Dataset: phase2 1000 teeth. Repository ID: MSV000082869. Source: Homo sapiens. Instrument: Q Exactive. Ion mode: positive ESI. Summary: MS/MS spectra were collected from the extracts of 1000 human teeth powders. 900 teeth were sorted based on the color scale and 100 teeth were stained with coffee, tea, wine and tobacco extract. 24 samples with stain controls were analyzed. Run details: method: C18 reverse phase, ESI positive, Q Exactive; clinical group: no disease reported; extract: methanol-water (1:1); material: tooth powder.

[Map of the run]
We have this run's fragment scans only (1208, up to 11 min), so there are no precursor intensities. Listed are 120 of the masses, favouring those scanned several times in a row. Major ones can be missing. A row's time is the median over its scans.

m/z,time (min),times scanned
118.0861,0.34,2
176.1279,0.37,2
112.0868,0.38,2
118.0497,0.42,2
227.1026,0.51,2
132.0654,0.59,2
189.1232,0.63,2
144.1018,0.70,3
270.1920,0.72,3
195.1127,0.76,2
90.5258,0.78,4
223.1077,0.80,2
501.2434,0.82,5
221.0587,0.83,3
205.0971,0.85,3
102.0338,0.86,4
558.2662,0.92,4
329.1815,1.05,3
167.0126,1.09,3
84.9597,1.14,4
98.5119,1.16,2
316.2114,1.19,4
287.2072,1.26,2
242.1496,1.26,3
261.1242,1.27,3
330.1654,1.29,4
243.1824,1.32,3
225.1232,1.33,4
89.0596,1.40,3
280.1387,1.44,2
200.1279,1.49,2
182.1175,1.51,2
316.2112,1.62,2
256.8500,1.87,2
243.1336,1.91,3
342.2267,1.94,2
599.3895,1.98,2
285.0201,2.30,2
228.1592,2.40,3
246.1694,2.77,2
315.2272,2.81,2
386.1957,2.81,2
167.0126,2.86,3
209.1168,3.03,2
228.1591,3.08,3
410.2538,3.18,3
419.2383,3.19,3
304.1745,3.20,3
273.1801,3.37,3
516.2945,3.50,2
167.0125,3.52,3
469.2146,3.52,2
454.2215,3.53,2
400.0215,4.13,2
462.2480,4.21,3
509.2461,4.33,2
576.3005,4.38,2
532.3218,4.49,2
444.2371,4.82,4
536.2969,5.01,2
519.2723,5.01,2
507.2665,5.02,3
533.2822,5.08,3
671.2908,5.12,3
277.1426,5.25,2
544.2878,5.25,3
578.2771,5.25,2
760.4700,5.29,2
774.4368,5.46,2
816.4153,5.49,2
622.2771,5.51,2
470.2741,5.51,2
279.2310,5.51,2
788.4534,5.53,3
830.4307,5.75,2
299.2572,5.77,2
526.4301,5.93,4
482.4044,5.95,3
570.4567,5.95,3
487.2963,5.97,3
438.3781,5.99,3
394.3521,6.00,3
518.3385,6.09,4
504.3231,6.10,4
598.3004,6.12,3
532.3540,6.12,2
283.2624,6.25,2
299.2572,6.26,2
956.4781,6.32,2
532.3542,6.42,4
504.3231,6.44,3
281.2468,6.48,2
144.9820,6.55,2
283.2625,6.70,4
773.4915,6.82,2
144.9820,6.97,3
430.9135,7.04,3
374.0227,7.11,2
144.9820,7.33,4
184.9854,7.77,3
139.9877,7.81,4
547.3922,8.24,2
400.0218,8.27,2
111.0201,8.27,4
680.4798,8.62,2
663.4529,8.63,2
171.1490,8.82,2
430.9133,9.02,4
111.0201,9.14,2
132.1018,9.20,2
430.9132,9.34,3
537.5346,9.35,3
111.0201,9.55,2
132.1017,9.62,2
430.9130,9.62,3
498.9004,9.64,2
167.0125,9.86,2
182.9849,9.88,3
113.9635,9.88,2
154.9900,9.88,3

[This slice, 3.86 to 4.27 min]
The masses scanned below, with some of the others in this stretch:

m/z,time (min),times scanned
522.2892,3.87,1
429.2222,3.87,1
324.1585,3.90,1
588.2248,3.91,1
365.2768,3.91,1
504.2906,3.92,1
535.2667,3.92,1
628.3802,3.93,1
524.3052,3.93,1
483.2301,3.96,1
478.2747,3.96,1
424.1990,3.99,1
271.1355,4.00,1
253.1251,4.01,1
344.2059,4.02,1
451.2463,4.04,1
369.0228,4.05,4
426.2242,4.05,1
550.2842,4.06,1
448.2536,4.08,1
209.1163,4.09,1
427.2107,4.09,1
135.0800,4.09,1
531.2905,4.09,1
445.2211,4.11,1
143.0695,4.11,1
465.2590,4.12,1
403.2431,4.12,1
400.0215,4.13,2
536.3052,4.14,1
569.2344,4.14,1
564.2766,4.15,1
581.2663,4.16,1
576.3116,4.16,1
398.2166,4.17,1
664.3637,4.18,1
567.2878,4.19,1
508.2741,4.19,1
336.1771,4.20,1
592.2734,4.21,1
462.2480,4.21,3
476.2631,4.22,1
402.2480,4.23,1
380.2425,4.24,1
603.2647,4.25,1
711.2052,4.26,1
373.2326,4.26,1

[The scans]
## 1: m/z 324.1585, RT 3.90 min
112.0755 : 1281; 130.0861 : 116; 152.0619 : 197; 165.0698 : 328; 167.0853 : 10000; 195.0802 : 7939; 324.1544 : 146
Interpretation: Ion formula C20H22NO3+; adduct and structure open. Estimated probability 0.98.
Peak assignments:
195.0802 C14H11O+ loss of C6H11NO2
167.0853 C13H11+ loss of C7H11NO3
112.0755 C6H10NO+

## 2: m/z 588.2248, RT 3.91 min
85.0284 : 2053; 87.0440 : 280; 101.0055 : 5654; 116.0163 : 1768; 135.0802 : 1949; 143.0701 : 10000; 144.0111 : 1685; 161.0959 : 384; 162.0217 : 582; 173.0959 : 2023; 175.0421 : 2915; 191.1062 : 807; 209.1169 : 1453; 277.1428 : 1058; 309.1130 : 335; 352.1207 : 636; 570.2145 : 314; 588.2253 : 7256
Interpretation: By mass alone: 85.0284 C4H5O2+. Ranked ion formulas (unconfirmed): C30H38NO9S+ 0.10.

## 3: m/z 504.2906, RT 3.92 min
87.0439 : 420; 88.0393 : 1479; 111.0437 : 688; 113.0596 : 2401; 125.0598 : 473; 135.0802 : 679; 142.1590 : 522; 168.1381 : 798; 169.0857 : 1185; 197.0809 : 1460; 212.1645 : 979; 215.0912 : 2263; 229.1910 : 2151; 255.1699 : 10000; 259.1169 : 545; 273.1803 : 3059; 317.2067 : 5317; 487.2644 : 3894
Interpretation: Likely formula C23H38N2O9 ([M+NH4]+, ion C23H42N3O9+). Estimated probability 0.79.
Peak assignments:
487.2644 C23H39N2O9+ loss of NH3
317.2067 C15H29N2O5+ loss of C8H13NO4
273.1803 C13H25N2O4+
259.1169 C12H19O6+
255.1699 C13H23N2O3+
229.1910 C12H25N2O2+
215.0912 C10H15O5+
212.1645 C12H22NO2+
197.0809 C10H13O4+
169.0857 C9H13O3+
168.1381 C10H18NO+
142.1590 C9H20N+
135.0802 C9H11O+
125.0598 C7H9O2+
113.0596 C6H9O2+
111.0437 C6H7O2+
88.0393 C3H6NO2+
87.0439 C4H7O2+

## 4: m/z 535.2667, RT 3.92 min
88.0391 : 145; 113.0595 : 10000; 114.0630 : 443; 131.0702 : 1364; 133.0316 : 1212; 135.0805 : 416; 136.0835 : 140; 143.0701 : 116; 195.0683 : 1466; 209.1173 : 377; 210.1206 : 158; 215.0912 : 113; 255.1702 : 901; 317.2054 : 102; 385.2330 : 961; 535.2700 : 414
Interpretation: By mass alone: 131.0702 C6H11O3+. Ranked ion formulas (unconfirmed): C24H43N2O9S+ 0.22.

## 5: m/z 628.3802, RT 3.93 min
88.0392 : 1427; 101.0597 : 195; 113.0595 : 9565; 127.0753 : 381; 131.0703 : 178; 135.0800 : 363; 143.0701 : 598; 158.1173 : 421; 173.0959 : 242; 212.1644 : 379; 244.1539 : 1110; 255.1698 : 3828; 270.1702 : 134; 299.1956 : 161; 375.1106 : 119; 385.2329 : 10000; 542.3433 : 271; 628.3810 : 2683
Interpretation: By mass alone: 143.0701 C7H11O3+, 88.0392 C3H6NO2+. Ranked ion formulas (unconfirmed): C31H54N3O10+ 0.12.

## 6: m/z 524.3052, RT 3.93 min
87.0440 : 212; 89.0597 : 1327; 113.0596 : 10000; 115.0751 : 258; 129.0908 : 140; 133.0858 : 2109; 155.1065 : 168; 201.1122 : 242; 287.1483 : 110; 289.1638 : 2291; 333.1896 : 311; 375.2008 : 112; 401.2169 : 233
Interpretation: Ranked ion formulas (unconfirmed): C24H46NO11+ 0.87; C28H46NO6S+ 0.12. Top candidate: [M+NH4]+ of C24H42O11. Under C24H46NO11+: assigned ions: 289.1638 C14H25O6+, 133.0858 C6H13O3+, 113.0596 C6H9O2+, 89.0597 C4H9O2+.

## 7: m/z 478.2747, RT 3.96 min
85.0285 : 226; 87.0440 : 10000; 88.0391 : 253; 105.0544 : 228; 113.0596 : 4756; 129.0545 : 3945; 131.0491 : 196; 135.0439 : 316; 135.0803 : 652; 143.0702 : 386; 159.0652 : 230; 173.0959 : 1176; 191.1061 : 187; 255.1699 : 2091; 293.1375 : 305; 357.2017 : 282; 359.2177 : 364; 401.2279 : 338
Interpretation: By mass alone: 129.0545 C6H9O3+, 113.0596 C6H9O2+, 87.0440 C4H7O2+. Ranked ion formulas (unconfirmed): C21H40N3O9+ 0.13.

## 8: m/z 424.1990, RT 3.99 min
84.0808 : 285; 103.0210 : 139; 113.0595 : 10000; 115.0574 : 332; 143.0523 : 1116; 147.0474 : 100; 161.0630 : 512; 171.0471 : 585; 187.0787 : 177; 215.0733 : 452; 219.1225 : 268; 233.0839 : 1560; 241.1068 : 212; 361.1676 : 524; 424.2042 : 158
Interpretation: Ranked ion formulas (unconfirmed): C18H34NO8S+ 0.55. Under C18H34NO8S+: fragments: 361.1676 C17H29O6S+, 233.0839 C10H17O4S+, 215.0733 C10H15O3S+, 171.0471 C8H11O2S+, 161.0630 C7H13O2S+, 143.0523 C7H11OS+, 113.0595 C6H9O2+.

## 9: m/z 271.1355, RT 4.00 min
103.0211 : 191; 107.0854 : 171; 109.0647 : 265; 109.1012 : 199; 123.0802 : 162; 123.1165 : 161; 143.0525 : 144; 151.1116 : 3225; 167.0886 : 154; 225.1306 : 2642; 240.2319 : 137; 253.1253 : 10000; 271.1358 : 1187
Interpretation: Likely formula C14H22O3S ([M+H]+, ion C14H23O3S+). Estimated probability 0.77.
Peak assignments:
271.1358 C14H23O3S+ precursor
253.1253 C14H21O2S+ loss of H2O
225.1306 C13H21OS+ loss of CH2O2
151.1116 C10H15O+ loss of C4H8O2S

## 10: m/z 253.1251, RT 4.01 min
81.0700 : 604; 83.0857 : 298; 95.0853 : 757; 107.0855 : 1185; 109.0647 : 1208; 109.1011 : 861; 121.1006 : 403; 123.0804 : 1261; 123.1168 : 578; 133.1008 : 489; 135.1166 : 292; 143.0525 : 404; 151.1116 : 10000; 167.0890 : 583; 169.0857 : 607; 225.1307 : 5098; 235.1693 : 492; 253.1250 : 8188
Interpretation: Elutes with scan 9, and together they fit one molecule, C14H22O3S, as [M+H]+ there and [M+H-H2O]+ here. From this scan alone: Precursor loses CO to 225.1307. Ranked ion formulas (unconfirmed): C14H21O2S+ 0.70. Under C14H21O2S+: assigned ions: 225.1307 C13H21OS+, 167.0890 C10H15S+, 151.1116 C10H15O+, 143.0525 C7H11OS+, 133.1008 C10H13+, 123.1168 C9H15+, 123.0804 C8H11O+, 121.1006 C9H13+, 109.1011 C8H13+, 109.0647 C7H9O+, 107.0855 C8H11+, 95.0853 C7H11+, 81.0700 C6H9+.

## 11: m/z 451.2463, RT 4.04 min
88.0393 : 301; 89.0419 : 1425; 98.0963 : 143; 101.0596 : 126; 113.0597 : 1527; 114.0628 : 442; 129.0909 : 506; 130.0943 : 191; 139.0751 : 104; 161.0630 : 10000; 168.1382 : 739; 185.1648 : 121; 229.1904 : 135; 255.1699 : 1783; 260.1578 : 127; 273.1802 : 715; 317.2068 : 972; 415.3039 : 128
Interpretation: By mass alone: 168.1382 C10H18NO+, 129.0909 C7H13O2+, 113.0597 C6H9O2+. Ranked ion formulas (unconfirmed): C20H39N2O7S+ 0.09.

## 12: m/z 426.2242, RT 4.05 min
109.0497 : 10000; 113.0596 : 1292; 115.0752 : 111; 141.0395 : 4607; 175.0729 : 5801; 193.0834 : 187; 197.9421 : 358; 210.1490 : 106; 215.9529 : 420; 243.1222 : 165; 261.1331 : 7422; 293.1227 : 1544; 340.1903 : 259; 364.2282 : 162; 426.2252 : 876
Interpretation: By mass alone: 113.0596 C6H9O2+. Ranked ion formulas (unconfirmed): C23H33NNaO5+ 0.12.

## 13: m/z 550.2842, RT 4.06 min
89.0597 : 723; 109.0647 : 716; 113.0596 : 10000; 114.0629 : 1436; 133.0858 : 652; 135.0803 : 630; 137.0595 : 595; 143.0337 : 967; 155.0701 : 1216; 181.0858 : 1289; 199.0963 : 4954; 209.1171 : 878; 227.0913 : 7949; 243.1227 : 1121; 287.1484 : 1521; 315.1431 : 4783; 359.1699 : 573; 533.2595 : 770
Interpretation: Likely formula C25H40O12 ([M+NH4]+, ion C25H44NO12+). Estimated probability 0.93.
Peak assignments:
533.2595 C25H41O12+ loss of NH3
359.1699 C17H27O8+ loss of C8H17NO4
315.1431 C15H23O7+
287.1484 C14H23O6+
243.1227 C12H19O5+
227.0913 C11H15O5+
209.1171 C12H17O3+
199.0963 C10H15O4+
181.0858 C10H13O3+
155.0701 C8H11O3+
143.0337 C6H7O4+
137.0595 C8H9O2+
135.0803 C9H11O+
133.0858 C6H13O3+
113.0596 C6H9O2+
109.0647 C7H9O+
89.0597 C4H9O2+

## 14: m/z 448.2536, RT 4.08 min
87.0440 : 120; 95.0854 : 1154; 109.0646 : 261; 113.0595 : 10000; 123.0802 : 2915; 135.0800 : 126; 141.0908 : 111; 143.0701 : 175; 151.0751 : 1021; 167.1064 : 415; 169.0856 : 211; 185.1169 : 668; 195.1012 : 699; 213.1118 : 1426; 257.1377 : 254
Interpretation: Likely formula C21H34O9 ([M+NH4]+, ion C21H38NO9+). Estimated probability 0.98. Class: Carboxylic acids and derivatives.
Peak assignments:
213.1118 C11H17O4+
195.1012 C11H15O3+
185.1169 C10H17O3+
167.1064 C10H15O2+
151.0751 C9H11O2+
123.0802 C8H11O+
113.0595 C6H9O2+
95.0854 C7H11+

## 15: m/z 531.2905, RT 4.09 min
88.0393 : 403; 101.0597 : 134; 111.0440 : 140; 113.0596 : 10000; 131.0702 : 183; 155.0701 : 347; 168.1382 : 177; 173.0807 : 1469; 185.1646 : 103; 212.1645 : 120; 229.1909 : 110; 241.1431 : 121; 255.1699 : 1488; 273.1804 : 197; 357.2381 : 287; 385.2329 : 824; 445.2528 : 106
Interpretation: Ranked ion formulas (unconfirmed): C25H43N2O10+ 0.53; C26H47N2O5S2+ 0.15. Under C25H43N2O10+: fragments: 385.2329 C19H33N2O6+, 255.1699 C13H23N2O3+, 173.0807 C8H13O4+, 113.0596 C6H9O2+, 88.0393 C3H6NO2+.

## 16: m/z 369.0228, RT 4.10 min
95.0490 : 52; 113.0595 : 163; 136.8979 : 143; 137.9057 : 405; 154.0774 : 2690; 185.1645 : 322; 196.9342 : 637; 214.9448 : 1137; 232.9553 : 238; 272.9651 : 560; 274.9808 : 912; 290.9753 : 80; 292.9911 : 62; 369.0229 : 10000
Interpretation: Reads as inorganic or metal-containing ion. Estimated probability 0.80.

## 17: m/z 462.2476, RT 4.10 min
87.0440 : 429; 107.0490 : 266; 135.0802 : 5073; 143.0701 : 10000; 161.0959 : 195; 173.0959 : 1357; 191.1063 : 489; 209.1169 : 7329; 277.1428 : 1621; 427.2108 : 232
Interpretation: Likely formula C25H32O7 ([M+NH4]+, ion C25H36NO7+). Estimated probability 0.99. Class: Benzene and substituted derivatives.
Peak assignments:
277.1428 C16H21O4+ loss of C9H15NO3
209.1169 C12H17O3+
191.1063 C12H15O2+
173.0959 C12H13O+
143.0701 C7H11O3+
135.0802 C9H11O+
87.0440 C4H7O2+
Ranked candidates for C25H32O7 [M+NH4]+:
23% C=C(C)C(=O)OCC(O)COc1ccc(C(C)(C)c2ccc(OCC(O)CO)cc2)cc1 (in silico)
77% something else

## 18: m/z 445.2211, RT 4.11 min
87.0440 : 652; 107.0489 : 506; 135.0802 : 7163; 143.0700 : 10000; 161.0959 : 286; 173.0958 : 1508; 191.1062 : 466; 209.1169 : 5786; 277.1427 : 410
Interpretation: Likely formula C25H32O7 ([M+H]+, ion C25H33O7+). Estimated probability 0.98. Class: Benzene and substituted derivatives.
Peak assignments:
277.1427 C16H21O4+ loss of C9H12O3
209.1169 C12H17O3+
191.1062 C12H15O2+
173.0958 C12H13O+
143.0700 C7H11O3+
135.0802 C9H11O+
107.0489 C7H7O+
87.0440 C4H7O2+
Ranked candidates for C25H32O7 [M+H]+:
19% C=C(C)C(=O)OCC(O)COc1ccc(C(C)(C)c2ccc(OCC(O)CO)cc2)cc1 (in silico)
3% CC=CC(=O)OCC(O)COc1ccc(C(C)(C)c2ccc(OCC(O)CO)cc2)cc1 (in silico)
78% something else

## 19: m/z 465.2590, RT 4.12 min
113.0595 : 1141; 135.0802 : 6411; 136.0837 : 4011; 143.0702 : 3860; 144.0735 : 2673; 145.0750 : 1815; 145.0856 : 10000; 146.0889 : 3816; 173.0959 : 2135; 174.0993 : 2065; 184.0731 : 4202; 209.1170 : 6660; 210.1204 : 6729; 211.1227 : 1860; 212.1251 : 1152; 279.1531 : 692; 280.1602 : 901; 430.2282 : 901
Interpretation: By mass alone: 143.0702 C7H11O3+, 113.0595 C6H9O2+.

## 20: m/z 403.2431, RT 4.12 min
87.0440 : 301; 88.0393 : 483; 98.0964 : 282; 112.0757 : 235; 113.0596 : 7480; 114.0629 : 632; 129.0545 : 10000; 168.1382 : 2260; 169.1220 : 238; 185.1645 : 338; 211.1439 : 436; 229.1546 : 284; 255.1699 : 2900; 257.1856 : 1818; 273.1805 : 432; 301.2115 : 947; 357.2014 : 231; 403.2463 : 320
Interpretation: Likely formula C19H34N2O7 ([M+H]+, ion C19H35N2O7+). Estimated probability 0.98. Class: Carboxylic acids and derivatives.
Peak assignments:
403.2463 C19H35N2O7+ precursor
301.2115 C15H29N2O4+ loss of C4H6O3
273.1805 C13H25N2O4+ loss of C6H10O3
257.1856 C13H25N2O3+ loss of C6H10O4
255.1699 C13H23N2O3+ loss of C6H12O4
211.1439 C11H19N2O2+ loss of C8H16O5
168.1382 C10H18NO+
129.0545 C6H9O3+
113.0596 C6H9O2+
88.0393 C3H6NO2+

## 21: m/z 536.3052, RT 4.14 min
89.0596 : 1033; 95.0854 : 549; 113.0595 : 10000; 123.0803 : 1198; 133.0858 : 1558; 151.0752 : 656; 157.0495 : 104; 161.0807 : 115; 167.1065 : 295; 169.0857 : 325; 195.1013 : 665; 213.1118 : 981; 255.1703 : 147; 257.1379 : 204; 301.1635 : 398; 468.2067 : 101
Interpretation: Likely formula C25H42O11 ([M+NH4]+, ion C25H46NO11+). Estimated probability 0.77. Class: Carboxylic acids and derivatives.
Peak assignments:
213.1118 C11H17O4+
195.1013 C11H15O3+
151.0752 C9H11O2+
133.0858 C6H13O3+
123.0803 C8H11O+
113.0595 C6H9O2+
95.0854 C7H11+
89.0596 C4H9O2+

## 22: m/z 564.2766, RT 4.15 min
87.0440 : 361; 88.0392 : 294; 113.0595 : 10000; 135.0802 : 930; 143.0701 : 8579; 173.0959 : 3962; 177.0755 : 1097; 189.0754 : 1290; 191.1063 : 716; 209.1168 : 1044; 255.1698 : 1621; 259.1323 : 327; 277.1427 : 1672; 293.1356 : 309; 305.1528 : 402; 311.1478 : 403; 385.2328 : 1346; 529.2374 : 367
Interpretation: Likely formula C29H38O10 ([M+NH4]+, ion C29H42NO10+). Estimated probability 0.95. Class: Benzene and substituted derivatives.
Peak assignments:
311.1478 C16H23O6+
305.1528 C21H21O2+
277.1427 C16H21O4+
209.1168 C12H17O3+
191.1063 C12H15O2+
189.0754 C8H13O5+
177.0755 C7H13O5+
173.0959 C12H13O+
143.0701 C7H11O3+
135.0802 C9H11O+
113.0595 C6H9O2+

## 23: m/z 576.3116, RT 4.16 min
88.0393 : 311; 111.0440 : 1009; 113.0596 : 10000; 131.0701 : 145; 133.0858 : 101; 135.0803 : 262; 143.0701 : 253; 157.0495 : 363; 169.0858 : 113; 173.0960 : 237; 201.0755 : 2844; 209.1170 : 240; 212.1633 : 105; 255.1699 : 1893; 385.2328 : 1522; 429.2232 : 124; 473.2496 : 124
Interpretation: By mass alone: 113.0596 C6H9O2+, 111.0440 C6H7O2+. Ranked ion formulas (unconfirmed): C26H46N3O11+ 0.15.

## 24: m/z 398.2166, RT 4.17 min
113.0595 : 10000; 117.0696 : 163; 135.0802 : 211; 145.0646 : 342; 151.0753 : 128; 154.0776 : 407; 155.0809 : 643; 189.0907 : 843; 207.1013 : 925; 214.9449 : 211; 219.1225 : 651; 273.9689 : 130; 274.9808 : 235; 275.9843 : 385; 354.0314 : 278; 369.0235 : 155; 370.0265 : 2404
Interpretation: Ion formula C20H32NO7+; adduct and structure open. Another ion of the same compound would help confirm this. Estimated probability 0.94.
Peak assignments:
219.1225 C10H19O5+ loss of C10H13NO2
207.1013 C12H15O3+ loss of C8H17NO4
189.0907 C12H13O2+
113.0595 C6H9O2+

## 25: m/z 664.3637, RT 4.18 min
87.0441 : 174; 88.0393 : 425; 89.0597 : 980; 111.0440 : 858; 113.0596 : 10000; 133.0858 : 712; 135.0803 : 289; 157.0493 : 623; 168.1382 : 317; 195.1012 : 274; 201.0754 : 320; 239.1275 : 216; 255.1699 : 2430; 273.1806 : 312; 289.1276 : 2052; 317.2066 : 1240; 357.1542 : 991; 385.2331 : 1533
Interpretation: By mass alone: 133.0858 C6H13O3+, 113.0596 C6H9O2+, 111.0440 C6H7O2+, 89.0597 C4H9O2+.

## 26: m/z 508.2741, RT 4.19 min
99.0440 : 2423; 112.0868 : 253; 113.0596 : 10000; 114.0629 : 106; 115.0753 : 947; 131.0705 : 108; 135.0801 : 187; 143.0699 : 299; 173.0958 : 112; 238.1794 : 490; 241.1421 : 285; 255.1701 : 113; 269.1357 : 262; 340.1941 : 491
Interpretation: By mass alone: 115.0753 C6H11O2+, 113.0596 C6H9O2+, 99.0440 C5H7O2+.

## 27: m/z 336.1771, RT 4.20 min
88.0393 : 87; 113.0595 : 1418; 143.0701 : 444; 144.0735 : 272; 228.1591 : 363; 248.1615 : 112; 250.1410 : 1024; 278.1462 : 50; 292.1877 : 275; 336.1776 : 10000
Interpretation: Ion formula probably C16H27NNaO5+. Estimated probability 0.57.
Peak assignments:
336.1776 C16H27NNaO5+ precursor
292.1877 C15H27NNaO3+ loss of CO2
250.1410 C12H21NNaO3+ loss of C4H6O2
248.1615 C13H23NNaO2+ loss of C3H4O3
228.1591 C12H22NO3+ loss of C4H5NaO2
143.0701 C7H11O3+ loss of C9H16NNaO2
113.0595 C6H9O2+
88.0393 C3H6NO2+

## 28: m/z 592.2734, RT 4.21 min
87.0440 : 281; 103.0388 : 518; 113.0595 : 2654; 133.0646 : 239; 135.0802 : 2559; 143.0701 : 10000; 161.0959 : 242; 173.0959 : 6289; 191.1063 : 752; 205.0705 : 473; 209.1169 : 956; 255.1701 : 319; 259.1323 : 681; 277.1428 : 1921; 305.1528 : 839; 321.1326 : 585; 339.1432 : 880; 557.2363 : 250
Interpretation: Likely formula C30H38O11 ([M+NH4]+, ion C30H42NO11+). Estimated probability 0.80. Class: Benzene and substituted derivatives.
Peak assignments:
339.1432 C17H23O7+
321.1326 C17H21O6+
305.1528 C21H21O2+
277.1428 C16H21O4+
259.1323 C16H19O3+
209.1169 C12H17O3+
205.0705 C8H13O6+
191.1063 C12H15O2+
173.0959 C12H13O+
143.0701 C7H11O3+
135.0802 C9H11O+
113.0595 C6H9O2+
103.0388 C4H7O3+

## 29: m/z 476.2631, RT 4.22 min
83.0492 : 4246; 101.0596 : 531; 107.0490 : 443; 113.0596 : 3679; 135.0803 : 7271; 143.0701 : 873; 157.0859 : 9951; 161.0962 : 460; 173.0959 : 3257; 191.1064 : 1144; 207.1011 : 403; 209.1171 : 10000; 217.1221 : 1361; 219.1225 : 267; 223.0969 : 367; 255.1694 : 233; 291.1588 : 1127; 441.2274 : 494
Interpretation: Likely formula C26H34O7 ([M+NH4]+, ion C26H38NO7+). Estimated probability 0.99. Class: Benzene and substituted derivatives.
Peak assignments:
441.2274 C26H33O6+ loss of H2O + NH3
291.1588 C17H23O4+ loss of C9H15NO3
217.1221 C14H17O2+
209.1171 C12H17O3+
207.1011 C12H15O3+
191.1064 C12H15O2+
173.0959 C12H13O+
161.0962 C11H13O+
157.0859 C8H13O3+
143.0701 C7H11O3+
135.0803 C9H11O+
113.0596 C6H9O2+
107.0490 C7H7O+
101.0596 C5H9O2+
83.0492 C5H7O+

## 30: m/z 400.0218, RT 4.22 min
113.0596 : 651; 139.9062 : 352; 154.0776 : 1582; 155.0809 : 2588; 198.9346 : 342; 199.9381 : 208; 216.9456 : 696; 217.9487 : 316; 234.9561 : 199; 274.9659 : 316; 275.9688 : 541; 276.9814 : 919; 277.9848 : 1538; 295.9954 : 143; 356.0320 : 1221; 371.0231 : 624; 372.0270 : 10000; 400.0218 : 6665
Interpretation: Precursor loses CO to 372.0270, CO2 to 356.0320. By mass alone: 113.0596 C6H9O2+.

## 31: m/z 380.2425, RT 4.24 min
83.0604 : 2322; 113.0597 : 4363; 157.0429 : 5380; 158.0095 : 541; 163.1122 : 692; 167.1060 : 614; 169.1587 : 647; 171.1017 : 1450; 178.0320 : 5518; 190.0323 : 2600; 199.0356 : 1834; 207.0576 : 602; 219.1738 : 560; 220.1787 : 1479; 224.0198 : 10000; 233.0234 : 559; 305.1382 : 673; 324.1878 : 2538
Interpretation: Ion formula probably C21H34NO5+. A better scan would help confirm this.

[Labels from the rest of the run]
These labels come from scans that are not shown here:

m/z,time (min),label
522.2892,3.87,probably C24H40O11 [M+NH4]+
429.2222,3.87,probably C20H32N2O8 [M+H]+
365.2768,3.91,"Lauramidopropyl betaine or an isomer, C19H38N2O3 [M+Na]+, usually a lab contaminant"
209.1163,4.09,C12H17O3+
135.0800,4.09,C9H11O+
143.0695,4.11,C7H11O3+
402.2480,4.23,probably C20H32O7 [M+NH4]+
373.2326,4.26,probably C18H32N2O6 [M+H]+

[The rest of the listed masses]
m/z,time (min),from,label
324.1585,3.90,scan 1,C20H22NO3+
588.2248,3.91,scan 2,unlabelled
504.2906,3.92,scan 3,probably C23H38N2O9 [M+NH4]+
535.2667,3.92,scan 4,unlabelled
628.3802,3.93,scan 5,unlabelled
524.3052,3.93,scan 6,unlabelled
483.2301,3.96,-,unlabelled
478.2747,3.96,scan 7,unlabelled
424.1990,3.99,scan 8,unlabelled
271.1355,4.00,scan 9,probably C14H22O3S [M+H]+
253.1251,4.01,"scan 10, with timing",probably [M+H-H2O]+ of the molecule that gives 271.1355 (C14H22O3S)
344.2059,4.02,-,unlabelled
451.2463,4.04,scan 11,unlabelled
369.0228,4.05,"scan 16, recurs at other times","probably an inorganic or metal-containing ion (perhaps background, or a peak's tail)"
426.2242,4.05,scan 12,unlabelled
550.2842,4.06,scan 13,probably C25H40O12 [M+NH4]+
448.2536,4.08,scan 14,probably C21H34O9 [M+NH4]+
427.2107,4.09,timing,probably [M+H-H2O]+ of the molecule that gives 445.2211 (C25H32O7)
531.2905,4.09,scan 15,unlabelled
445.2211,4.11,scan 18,probably C25H32O7 [M+H]+
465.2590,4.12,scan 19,unlabelled
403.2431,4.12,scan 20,probably C19H34N2O7 [M+H]+
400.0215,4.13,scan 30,unlabelled
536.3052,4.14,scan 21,probably C25H42O11 [M+NH4]+
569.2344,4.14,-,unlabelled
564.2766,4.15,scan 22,probably C29H38O10 [M+NH4]+
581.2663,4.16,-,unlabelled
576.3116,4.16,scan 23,unlabelled
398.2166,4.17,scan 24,probably C20H32NO7+
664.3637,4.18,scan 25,unlabelled
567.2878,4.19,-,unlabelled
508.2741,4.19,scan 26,unlabelled
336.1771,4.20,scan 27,tentatively C16H27NNaO5+
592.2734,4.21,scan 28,probably C30H38O11 [M+NH4]+
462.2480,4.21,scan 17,probably C25H32O7 [M+NH4]+
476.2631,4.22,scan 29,probably C26H34O7 [M+NH4]+
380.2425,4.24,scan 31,tentatively C21H34NO5+
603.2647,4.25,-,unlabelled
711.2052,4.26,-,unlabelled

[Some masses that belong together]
- At 4.00 min, 2 masses probably come from one molecule, C14H22O3S: 271.1355 [M+H]+ and 253.1251 [M+H-H2O]+.
- At 4.11 min, 2 masses probably come from one molecule, C25H32O7: 445.2211 [M+H]+ and 427.2107 [M+H-H2O]+.